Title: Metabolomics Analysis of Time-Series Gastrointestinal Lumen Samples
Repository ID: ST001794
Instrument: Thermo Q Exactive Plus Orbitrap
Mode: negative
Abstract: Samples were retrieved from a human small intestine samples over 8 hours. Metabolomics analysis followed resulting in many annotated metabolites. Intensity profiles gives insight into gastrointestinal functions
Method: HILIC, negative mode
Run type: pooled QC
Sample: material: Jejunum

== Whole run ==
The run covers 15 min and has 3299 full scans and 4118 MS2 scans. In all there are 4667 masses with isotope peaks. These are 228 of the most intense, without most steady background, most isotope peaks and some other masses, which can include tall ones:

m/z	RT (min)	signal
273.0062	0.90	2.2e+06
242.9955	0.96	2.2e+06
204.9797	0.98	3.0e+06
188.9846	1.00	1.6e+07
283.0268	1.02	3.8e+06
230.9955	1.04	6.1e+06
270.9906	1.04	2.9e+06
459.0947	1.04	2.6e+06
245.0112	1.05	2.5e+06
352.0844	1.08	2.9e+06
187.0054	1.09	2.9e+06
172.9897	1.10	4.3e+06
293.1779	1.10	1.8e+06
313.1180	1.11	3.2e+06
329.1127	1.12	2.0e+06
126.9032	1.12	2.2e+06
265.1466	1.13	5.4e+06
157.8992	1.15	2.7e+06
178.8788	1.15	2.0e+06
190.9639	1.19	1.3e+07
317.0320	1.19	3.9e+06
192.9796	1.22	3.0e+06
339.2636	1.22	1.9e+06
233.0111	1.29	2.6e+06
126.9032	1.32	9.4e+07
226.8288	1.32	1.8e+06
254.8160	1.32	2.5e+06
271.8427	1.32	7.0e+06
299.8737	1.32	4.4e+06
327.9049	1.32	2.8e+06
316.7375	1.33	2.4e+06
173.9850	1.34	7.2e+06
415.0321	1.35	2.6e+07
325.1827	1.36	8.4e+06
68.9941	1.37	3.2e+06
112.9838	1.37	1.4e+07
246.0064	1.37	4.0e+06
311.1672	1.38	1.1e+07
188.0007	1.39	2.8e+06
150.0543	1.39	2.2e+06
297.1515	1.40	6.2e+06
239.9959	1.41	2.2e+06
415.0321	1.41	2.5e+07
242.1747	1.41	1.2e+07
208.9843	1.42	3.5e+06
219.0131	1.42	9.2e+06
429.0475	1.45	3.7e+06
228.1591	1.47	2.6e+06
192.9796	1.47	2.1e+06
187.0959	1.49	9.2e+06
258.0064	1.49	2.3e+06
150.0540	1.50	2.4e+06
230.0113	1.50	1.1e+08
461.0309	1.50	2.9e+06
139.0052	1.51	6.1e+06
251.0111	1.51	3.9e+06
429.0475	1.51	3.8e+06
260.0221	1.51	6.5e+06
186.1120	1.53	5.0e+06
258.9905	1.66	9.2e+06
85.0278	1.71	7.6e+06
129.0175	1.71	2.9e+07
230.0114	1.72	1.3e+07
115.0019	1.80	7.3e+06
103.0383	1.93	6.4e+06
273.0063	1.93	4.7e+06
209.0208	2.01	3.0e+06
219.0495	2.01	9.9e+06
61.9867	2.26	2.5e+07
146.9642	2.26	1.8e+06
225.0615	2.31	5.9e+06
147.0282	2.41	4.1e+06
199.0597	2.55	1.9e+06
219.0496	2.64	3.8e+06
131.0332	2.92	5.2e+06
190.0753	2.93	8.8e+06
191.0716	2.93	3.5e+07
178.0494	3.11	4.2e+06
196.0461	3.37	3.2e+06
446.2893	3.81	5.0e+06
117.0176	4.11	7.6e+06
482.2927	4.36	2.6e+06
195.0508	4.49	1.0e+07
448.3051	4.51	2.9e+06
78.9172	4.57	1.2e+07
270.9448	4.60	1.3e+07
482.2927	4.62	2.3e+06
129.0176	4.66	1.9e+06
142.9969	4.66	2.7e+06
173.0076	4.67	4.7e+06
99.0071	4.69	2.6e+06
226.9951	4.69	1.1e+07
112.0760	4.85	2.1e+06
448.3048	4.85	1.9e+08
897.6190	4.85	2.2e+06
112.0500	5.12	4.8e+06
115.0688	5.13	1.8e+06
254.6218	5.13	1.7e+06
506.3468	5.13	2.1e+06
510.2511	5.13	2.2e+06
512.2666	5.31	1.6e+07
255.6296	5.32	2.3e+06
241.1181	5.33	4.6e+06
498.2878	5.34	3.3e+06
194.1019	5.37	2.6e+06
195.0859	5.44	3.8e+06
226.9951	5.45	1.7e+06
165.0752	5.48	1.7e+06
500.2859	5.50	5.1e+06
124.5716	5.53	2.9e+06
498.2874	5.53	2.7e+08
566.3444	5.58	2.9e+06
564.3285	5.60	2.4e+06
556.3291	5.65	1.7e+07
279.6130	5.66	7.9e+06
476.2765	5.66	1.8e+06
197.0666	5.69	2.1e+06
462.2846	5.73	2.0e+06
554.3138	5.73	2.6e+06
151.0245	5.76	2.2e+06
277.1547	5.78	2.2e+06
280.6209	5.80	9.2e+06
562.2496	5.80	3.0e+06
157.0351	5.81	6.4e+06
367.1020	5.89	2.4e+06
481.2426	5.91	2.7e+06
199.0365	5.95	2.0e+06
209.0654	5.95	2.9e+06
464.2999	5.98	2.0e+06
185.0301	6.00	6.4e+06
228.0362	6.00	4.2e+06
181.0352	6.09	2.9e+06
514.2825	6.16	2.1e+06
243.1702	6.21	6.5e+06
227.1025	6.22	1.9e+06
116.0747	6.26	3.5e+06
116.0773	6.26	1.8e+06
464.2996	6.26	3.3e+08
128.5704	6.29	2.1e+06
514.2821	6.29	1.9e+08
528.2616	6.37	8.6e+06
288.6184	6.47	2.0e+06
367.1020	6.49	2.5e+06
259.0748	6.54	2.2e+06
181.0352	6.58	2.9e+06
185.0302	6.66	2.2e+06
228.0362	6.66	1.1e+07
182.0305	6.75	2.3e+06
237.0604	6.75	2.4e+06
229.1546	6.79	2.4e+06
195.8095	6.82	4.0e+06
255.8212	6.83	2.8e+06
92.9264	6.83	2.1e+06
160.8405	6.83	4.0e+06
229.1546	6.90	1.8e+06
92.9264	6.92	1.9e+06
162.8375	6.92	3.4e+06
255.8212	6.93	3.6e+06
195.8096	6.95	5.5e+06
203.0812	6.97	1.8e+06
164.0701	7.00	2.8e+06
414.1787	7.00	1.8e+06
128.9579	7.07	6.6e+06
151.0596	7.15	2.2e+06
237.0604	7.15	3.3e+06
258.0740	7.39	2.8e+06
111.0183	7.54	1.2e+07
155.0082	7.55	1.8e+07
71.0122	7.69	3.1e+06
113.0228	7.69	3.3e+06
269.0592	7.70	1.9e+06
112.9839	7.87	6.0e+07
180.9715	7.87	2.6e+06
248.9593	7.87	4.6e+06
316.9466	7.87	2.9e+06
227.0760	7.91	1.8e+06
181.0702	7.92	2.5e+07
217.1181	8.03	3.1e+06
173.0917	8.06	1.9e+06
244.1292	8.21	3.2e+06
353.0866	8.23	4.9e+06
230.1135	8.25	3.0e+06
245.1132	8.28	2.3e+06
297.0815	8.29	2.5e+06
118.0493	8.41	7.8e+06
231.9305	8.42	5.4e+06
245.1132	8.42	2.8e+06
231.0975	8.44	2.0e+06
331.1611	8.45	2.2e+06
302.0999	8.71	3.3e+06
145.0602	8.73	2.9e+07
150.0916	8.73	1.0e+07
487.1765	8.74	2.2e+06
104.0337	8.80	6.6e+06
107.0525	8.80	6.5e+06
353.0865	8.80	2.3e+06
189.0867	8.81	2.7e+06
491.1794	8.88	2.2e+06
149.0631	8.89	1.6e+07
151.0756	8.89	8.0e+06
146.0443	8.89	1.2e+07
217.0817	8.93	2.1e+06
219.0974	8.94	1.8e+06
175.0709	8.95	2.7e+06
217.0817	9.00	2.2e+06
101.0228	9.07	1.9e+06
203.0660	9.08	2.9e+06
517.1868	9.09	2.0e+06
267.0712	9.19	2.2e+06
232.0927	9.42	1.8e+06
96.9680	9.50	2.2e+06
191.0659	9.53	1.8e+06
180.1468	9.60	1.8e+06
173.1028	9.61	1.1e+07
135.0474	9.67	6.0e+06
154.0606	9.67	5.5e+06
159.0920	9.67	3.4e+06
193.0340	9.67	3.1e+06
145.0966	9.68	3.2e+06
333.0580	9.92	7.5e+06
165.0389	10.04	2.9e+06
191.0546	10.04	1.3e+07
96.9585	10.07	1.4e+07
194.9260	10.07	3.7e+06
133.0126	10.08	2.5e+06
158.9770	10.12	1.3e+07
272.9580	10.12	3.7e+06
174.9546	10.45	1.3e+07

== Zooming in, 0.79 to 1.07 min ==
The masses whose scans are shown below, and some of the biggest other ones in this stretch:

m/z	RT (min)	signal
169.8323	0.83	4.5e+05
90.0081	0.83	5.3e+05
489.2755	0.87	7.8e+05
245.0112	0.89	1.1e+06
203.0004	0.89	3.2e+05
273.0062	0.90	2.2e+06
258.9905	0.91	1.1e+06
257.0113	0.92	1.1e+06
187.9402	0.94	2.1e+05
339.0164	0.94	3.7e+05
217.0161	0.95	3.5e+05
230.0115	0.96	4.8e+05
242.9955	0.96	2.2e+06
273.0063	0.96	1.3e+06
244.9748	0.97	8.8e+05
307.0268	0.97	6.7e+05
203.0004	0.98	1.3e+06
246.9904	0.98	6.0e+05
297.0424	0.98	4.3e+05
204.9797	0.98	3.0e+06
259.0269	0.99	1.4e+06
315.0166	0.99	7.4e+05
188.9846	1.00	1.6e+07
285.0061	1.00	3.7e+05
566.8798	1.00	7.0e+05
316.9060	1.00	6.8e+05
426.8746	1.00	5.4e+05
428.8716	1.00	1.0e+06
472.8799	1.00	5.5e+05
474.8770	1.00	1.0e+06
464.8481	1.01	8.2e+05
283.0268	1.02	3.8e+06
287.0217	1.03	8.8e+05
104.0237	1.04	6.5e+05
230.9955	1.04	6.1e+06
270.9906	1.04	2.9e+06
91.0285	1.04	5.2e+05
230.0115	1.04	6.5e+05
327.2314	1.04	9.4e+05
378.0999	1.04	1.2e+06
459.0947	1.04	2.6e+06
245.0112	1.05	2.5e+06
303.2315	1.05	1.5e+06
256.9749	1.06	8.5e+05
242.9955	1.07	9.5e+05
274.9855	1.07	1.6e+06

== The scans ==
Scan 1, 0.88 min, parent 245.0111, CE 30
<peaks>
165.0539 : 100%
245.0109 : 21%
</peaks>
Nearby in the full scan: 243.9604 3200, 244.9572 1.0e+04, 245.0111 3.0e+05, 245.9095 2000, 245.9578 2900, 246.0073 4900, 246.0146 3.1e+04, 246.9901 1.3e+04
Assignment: Likely formula C9H10O6S ([M-H]-, ion C9H9O6S-). A better scan would help confirm this.
Peak formulas, by exact mass:
  m/z 165.0539 C9H9O3-
  m/z 245.0109 C9H9O6S- (precursor)
Possible structures for C9H10O6S [M-H]- (probability):
  Paeonol sulfate, COc1ccc(C(C)=O)c(OS(=O)(=O)O)c1: 15%
  ethyl 4-hydroxybenzoate sulfate, CCOC(=O)c1ccc(OS(=O)(=O)O)cc1: 3%
  none of these: 82%

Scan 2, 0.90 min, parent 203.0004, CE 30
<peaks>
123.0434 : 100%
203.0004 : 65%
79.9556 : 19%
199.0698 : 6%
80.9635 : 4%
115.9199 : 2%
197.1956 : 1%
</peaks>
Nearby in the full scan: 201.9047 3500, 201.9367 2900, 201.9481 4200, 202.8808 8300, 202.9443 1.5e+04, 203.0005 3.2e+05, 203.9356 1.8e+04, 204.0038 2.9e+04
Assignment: Likely formula C7H8O5S ([M-H]-, ion C7H7O5S-). Likely class: Organic sulfuric acids and derivatives.
Peak formulas, by exact mass:
  m/z 123.0434 C7H7O2-
  m/z 203.0004 C7H7O5S- (precursor)

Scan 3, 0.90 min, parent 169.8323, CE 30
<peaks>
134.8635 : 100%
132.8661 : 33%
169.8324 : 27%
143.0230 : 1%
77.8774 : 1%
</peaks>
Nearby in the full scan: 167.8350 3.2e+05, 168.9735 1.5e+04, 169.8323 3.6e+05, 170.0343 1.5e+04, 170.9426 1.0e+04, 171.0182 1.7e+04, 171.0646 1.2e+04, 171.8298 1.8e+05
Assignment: Likely inorganic or metal-containing ion. A better scan would help confirm this.

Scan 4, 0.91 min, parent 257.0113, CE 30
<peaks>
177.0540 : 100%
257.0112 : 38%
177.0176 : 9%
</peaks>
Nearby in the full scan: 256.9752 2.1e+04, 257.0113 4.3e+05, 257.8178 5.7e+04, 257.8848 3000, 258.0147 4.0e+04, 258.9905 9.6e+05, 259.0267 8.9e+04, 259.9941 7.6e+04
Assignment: Likely formula C10H10O6S ([M-H]-, ion C10H9O6S-).
Peak formulas, by exact mass:
  m/z 177.0176 C9H5O4-
  m/z 177.0540 C10H9O3-
  m/z 257.0112 C10H9O6S- (precursor)

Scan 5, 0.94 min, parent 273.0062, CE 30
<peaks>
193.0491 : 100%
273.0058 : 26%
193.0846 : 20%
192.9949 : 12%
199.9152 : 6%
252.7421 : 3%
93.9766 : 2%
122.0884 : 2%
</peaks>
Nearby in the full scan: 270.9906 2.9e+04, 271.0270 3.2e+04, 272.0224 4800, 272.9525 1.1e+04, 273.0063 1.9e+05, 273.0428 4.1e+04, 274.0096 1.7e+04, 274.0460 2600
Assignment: Likely formula C10H10O7S ([M-H]-, ion C10H9O7S-).
Peak formulas, by exact mass:
  m/z 192.9949 C9H5O3S-
  m/z 193.0491 C10H9O4-
  m/z 273.0058 C10H9O7S- (precursor)

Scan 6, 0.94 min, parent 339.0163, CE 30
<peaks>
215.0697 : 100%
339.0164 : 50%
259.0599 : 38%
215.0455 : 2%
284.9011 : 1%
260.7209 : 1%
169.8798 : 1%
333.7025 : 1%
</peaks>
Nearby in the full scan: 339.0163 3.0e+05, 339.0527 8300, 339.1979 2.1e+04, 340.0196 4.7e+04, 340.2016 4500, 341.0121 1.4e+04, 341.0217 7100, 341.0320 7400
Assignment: Best ion formula, uncertain: C14H11O8S-.
Peak formulas, by exact mass:
  m/z 215.0697 C13H11O3-
  m/z 259.0599 C14H11O5-
  m/z 339.0164 C14H11O8S- (precursor)

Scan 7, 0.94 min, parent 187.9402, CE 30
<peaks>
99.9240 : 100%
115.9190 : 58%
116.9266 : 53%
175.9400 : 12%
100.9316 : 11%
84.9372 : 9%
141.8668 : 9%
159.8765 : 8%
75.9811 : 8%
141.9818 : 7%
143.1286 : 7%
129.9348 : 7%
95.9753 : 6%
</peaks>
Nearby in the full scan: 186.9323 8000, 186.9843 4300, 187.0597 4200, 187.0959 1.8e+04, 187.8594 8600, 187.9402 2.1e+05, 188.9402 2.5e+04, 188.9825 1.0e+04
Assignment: Likely inorganic or metal-containing ion.

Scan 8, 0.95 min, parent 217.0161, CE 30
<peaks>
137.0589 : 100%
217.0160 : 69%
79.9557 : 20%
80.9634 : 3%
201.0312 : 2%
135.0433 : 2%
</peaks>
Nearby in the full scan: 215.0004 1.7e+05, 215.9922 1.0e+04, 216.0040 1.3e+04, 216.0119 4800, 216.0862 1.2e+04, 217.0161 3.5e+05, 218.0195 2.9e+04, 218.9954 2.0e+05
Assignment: Likely formula C8H10O5S ([M-H]-, ion C8H9O5S-).
Peak formulas, by exact mass:
  m/z 137.0589 C8H9O2-
  m/z 217.0160 C8H9O5S- (precursor)
Possible structures for C8H10O5S [M-H]- (probability):
  2-methoxy-4-methylphenol sulfate, COc1cc(C)ccc1OS(=O)(=O)O: 39%
  none of these: 61%

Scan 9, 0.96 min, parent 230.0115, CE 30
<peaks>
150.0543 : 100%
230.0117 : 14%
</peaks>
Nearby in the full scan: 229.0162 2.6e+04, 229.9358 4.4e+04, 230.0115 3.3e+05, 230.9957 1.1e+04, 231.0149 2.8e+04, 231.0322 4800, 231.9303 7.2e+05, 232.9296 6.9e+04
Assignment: Tentatively Paracetamol sulfate, CC(=O)Nc1ccc(OS(=O)(=O)O)cc1 (C8H9NO5S, [M-H]-). A better scan would help confirm this.
Peak formulas, by exact mass:
  m/z 150.0543 C8H8NO2-
  m/z 230.0117 C8H8NO5S- (precursor)
Possible structures for C8H9NO5S [M-H]- (probability):
  Paracetamol sulfate, CC(=O)Nc1ccc(OS(=O)(=O)O)cc1: 52%
  3-methyl-3-nitrocyclohepta-1,4,6-triene-1-sulfonic acid, CC1([N+](=O)[O-])C=CC=CC(S(=O)(=O)O)=C1: 3%
  (3-methoxycarbonylphenyl)sulfamic acid, COC(=O)c1cccc(NS(=O)(=O)O)c1: 3%
  none of these: 42%

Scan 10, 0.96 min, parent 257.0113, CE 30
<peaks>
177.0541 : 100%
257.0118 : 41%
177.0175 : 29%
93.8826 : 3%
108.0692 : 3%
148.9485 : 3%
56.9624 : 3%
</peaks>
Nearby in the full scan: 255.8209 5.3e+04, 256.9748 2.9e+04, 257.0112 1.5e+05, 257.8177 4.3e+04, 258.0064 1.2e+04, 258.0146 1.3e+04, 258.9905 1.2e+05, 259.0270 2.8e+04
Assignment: Best ion formula, uncertain: C10H9O6S-.
Peak formulas, by exact mass:
  m/z 177.0175 C9H5O4-
  m/z 177.0541 C10H9O3-
  m/z 257.0118 C10H9O6S- (precursor)
Possible structures for C10H10O6S [M-H]- (probability):
  methyl 3-(4-sulfooxyphenyl)prop-2-enoate, COC(=O)C=Cc1ccc(OS(=O)(=O)O)cc1: 9%
  (2,2-dimethyl-3-oxo-1-benzofuran-7-yl) hydrogen sulfate, CC1(C)Oc2c(OS(=O)(=O)O)cccc2C1=O: 4%
  none of these: 87%

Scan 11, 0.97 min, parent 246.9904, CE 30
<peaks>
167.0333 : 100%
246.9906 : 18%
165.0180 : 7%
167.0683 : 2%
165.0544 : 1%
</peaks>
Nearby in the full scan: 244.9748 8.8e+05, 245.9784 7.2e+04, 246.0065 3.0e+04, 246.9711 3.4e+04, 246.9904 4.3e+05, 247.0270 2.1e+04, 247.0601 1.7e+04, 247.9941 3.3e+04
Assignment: Likely formula C8H8O7S ([M-H]-, ion C8H7O7S-).
Peak formulas, by exact mass:
  m/z 165.0180 C8H5O4-
  m/z 167.0333 C8H7O4-
  m/z 246.9906 C8H7O7S- (precursor)
Possible structures for C8H8O7S [M-H]- (probability):
  2,4-dihydroxyacetophenone-5-O-sulfate, CC(=O)c1cc(OS(=O)(=O)O)c(O)cc1O: 13%
  4-methoxy-3-(sulfooxy)benzoic acid, COc1ccc(C(=O)O)cc1OS(=O)(=O)O: 3%
  none of these: 84%

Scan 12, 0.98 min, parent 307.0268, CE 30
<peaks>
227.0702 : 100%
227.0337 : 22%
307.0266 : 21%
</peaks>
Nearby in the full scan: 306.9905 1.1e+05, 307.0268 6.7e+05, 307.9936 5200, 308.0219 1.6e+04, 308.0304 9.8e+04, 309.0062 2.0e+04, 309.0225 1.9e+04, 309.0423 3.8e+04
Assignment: Likely formula C14H12O6S ([M-H]-, ion C14H11O6S-).
Peak formulas, by exact mass:
  m/z 227.0337 C13H7O4-
  m/z 227.0702 C14H11O3-
  m/z 307.0266 C14H11O6S- (precursor)
Possible structures for C14H12O6S [M-H]- (probability):
  Sulisobenzone, COc1cc(O)c(C(=O)c2ccccc2)cc1S(=O)(=O)O: 8%
  COc1ccc(C(=O)c2ccc(OS(=O)(=O)O)cc2)cc1 (in silico): 7%
  Resveratrol 3-sulfate, O=S(=O)(O)Oc1cc(O)cc(C=Cc2ccc(O)cc2)c1: 4%
  none of these: 81%

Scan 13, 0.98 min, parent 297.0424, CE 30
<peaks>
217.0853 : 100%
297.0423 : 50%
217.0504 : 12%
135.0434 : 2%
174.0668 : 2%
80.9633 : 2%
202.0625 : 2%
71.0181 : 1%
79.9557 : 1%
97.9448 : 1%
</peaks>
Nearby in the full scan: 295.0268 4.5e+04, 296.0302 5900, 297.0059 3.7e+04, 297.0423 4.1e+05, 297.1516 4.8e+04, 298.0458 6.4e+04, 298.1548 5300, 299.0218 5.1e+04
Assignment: Likely formula C13H14O6S ([M-H]-, ion C13H13O6S-).
Peak formulas, by exact mass:
  m/z 217.0853 C13H13O3-
  m/z 297.0423 C13H13O6S- (precursor)

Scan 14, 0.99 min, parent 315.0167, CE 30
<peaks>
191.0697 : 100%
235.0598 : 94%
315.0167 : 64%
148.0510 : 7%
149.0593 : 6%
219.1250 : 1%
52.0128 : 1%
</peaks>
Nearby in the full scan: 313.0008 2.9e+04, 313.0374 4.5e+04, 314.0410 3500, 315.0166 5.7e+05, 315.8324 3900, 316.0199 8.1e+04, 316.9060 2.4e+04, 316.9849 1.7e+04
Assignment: Likely formula C12H12O8S ([M-H]-, ion C12H11O8S-).
Peak formulas, by exact mass:
  m/z 149.0593 C9H9O2-
  m/z 191.0697 C11H11O3-
  m/z 235.0598 C12H11O5-
  m/z 315.0167 C12H11O8S- (precursor)

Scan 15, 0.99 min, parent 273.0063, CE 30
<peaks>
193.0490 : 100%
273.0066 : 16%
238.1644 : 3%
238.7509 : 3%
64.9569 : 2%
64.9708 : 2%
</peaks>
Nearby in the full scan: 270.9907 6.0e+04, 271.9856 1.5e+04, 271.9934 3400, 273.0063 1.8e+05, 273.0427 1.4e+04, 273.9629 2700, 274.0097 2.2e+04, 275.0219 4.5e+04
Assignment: Likely formula C10H10O7S ([M-H]-, ion C10H9O7S-).
Peak formulas, by exact mass:
  m/z 193.0490 C10H9O4-
  m/z 273.0066 C10H9O7S- (precursor)
Possible structures for C10H10O7S [M-H]- (probability):
  ferulic acid 4-sulfate, COc1cc(C=CC(=O)O)ccc1OS(=O)(=O)O: 17%
  methyl 3-(4-hydroxy-3-sulfooxyphenyl)prop-2-enoate, COC(=O)C=Cc1ccc(O)c(OS(=O)(=O)O)c1: 8%
  3-(4-hydroxy-3-methoxy-5-sulfophenyl)prop-2-enoic acid, COc1cc(C=CC(=O)O)cc(S(=O)(=O)O)c1O: 4%
  Isoferulic acid 3-sulfate, COc1ccc(C=CC(=O)O)cc1OS(=O)(=O)O: 4%
  none of these: 67%

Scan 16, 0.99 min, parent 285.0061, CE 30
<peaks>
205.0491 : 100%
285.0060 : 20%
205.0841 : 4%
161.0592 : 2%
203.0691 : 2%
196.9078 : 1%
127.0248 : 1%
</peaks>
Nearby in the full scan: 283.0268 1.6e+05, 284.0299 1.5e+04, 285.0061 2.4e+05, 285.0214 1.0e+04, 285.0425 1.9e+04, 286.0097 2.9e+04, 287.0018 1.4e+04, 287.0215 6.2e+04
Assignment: Likely formula C11H10O7S ([M-H]-, ion C11H9O7S-).
Peak formulas, by exact mass:
  m/z 205.0491 C11H9O4-
  m/z 285.0060 C11H9O7S- (precursor)

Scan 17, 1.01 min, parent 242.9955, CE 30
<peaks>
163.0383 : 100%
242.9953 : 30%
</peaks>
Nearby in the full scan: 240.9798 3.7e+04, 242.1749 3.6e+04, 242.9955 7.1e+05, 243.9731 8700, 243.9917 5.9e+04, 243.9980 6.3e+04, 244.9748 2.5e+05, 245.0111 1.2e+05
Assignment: Likely formula C9H8O6S ([M-H]-, ion C9H7O6S-). A better scan would help confirm this.
Peak formulas, by exact mass:
  m/z 163.0383 C9H7O3-
  m/z 242.9953 C9H7O6S- (precursor)
Possible structures for C9H8O6S [M-H]- (probability):
  4-Hydroxycinnamic acid sulfate, O=C(O)C=Cc1ccc(OS(=O)(=O)O)cc1: 18%
  none of these: 82%

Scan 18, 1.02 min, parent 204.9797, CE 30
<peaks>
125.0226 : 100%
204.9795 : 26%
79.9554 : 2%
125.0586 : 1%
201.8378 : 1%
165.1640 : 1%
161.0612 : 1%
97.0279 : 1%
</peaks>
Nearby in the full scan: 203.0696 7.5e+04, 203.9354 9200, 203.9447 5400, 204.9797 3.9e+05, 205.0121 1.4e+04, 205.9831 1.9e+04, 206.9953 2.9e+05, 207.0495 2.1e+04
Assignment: Likely formula C6H6O6S ([M-H]-, ion C6H5O6S-).
Peak formulas, by exact mass:
  m/z 125.0226 C6H5O3-
  m/z 204.9795 C6H5O6S- (precursor)

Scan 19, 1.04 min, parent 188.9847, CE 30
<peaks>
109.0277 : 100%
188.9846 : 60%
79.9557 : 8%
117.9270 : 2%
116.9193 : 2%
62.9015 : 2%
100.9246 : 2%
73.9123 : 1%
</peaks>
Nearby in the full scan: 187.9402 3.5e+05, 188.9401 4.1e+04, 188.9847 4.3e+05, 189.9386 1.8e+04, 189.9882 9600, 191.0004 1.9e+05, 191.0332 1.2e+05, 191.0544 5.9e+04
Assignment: Likely formula C6H6O5S ([M-H]-, ion C6H5O5S-).
Peak formulas, by exact mass:
  m/z 109.0277 C6H5O2-
  m/z 188.9846 C6H5O5S- (precursor)
Possible structures for C6H6O5S [M-H]- (probability):
  Quinol sulfate, O=S(=O)(O)Oc1ccc(O)cc1: 9%
  Dobesilic acid, O=S(=O)(O)c1cc(O)ccc1O: 4%
  2-hydroperoxybenzenesulfonic acid, O=S(=O)(O)c1ccccc1OO: 4%
  none of these: 83%

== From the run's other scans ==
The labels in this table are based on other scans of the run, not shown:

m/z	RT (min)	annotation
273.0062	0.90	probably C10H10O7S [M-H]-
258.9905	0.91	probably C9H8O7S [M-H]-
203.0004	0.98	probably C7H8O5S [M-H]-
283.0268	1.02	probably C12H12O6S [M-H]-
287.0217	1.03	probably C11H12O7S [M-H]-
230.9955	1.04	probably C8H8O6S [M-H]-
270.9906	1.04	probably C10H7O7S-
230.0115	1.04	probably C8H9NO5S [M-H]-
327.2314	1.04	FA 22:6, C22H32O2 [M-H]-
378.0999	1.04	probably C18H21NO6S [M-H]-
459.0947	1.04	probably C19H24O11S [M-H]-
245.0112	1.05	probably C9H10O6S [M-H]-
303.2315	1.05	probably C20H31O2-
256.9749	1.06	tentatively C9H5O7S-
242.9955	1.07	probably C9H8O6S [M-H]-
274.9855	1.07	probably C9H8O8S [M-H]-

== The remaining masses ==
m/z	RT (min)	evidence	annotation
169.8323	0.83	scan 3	probably an inorganic or metal-containing ion
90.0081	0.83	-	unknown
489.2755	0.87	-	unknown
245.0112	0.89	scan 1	probably C9H10O6S [M-H]-
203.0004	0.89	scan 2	probably C7H8O5S [M-H]-
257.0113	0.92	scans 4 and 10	probably C10H10O6S [M-H]-
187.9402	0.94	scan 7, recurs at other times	probably an inorganic or metal-containing ion (perhaps background, or a peak's tail)
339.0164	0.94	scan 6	tentatively C14H11O8S-
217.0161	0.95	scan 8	probably C8H10O5S [M-H]-
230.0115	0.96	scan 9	tentatively Paracetamol sulfate, C8H9NO5S [M-H]-
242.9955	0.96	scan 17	probably C9H8O6S [M-H]-
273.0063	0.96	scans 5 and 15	probably C10H10O7S [M-H]-
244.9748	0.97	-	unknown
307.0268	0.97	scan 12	probably C14H12O6S [M-H]-
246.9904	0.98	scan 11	probably C8H8O7S [M-H]-
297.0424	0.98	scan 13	probably C13H14O6S [M-H]-
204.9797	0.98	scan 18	probably C6H6O6S [M-H]-
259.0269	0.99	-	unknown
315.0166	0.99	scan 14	probably C12H12O8S [M-H]-
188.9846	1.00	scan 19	probably C6H6O5S [M-H]-
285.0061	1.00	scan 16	probably C11H10O7S [M-H]-
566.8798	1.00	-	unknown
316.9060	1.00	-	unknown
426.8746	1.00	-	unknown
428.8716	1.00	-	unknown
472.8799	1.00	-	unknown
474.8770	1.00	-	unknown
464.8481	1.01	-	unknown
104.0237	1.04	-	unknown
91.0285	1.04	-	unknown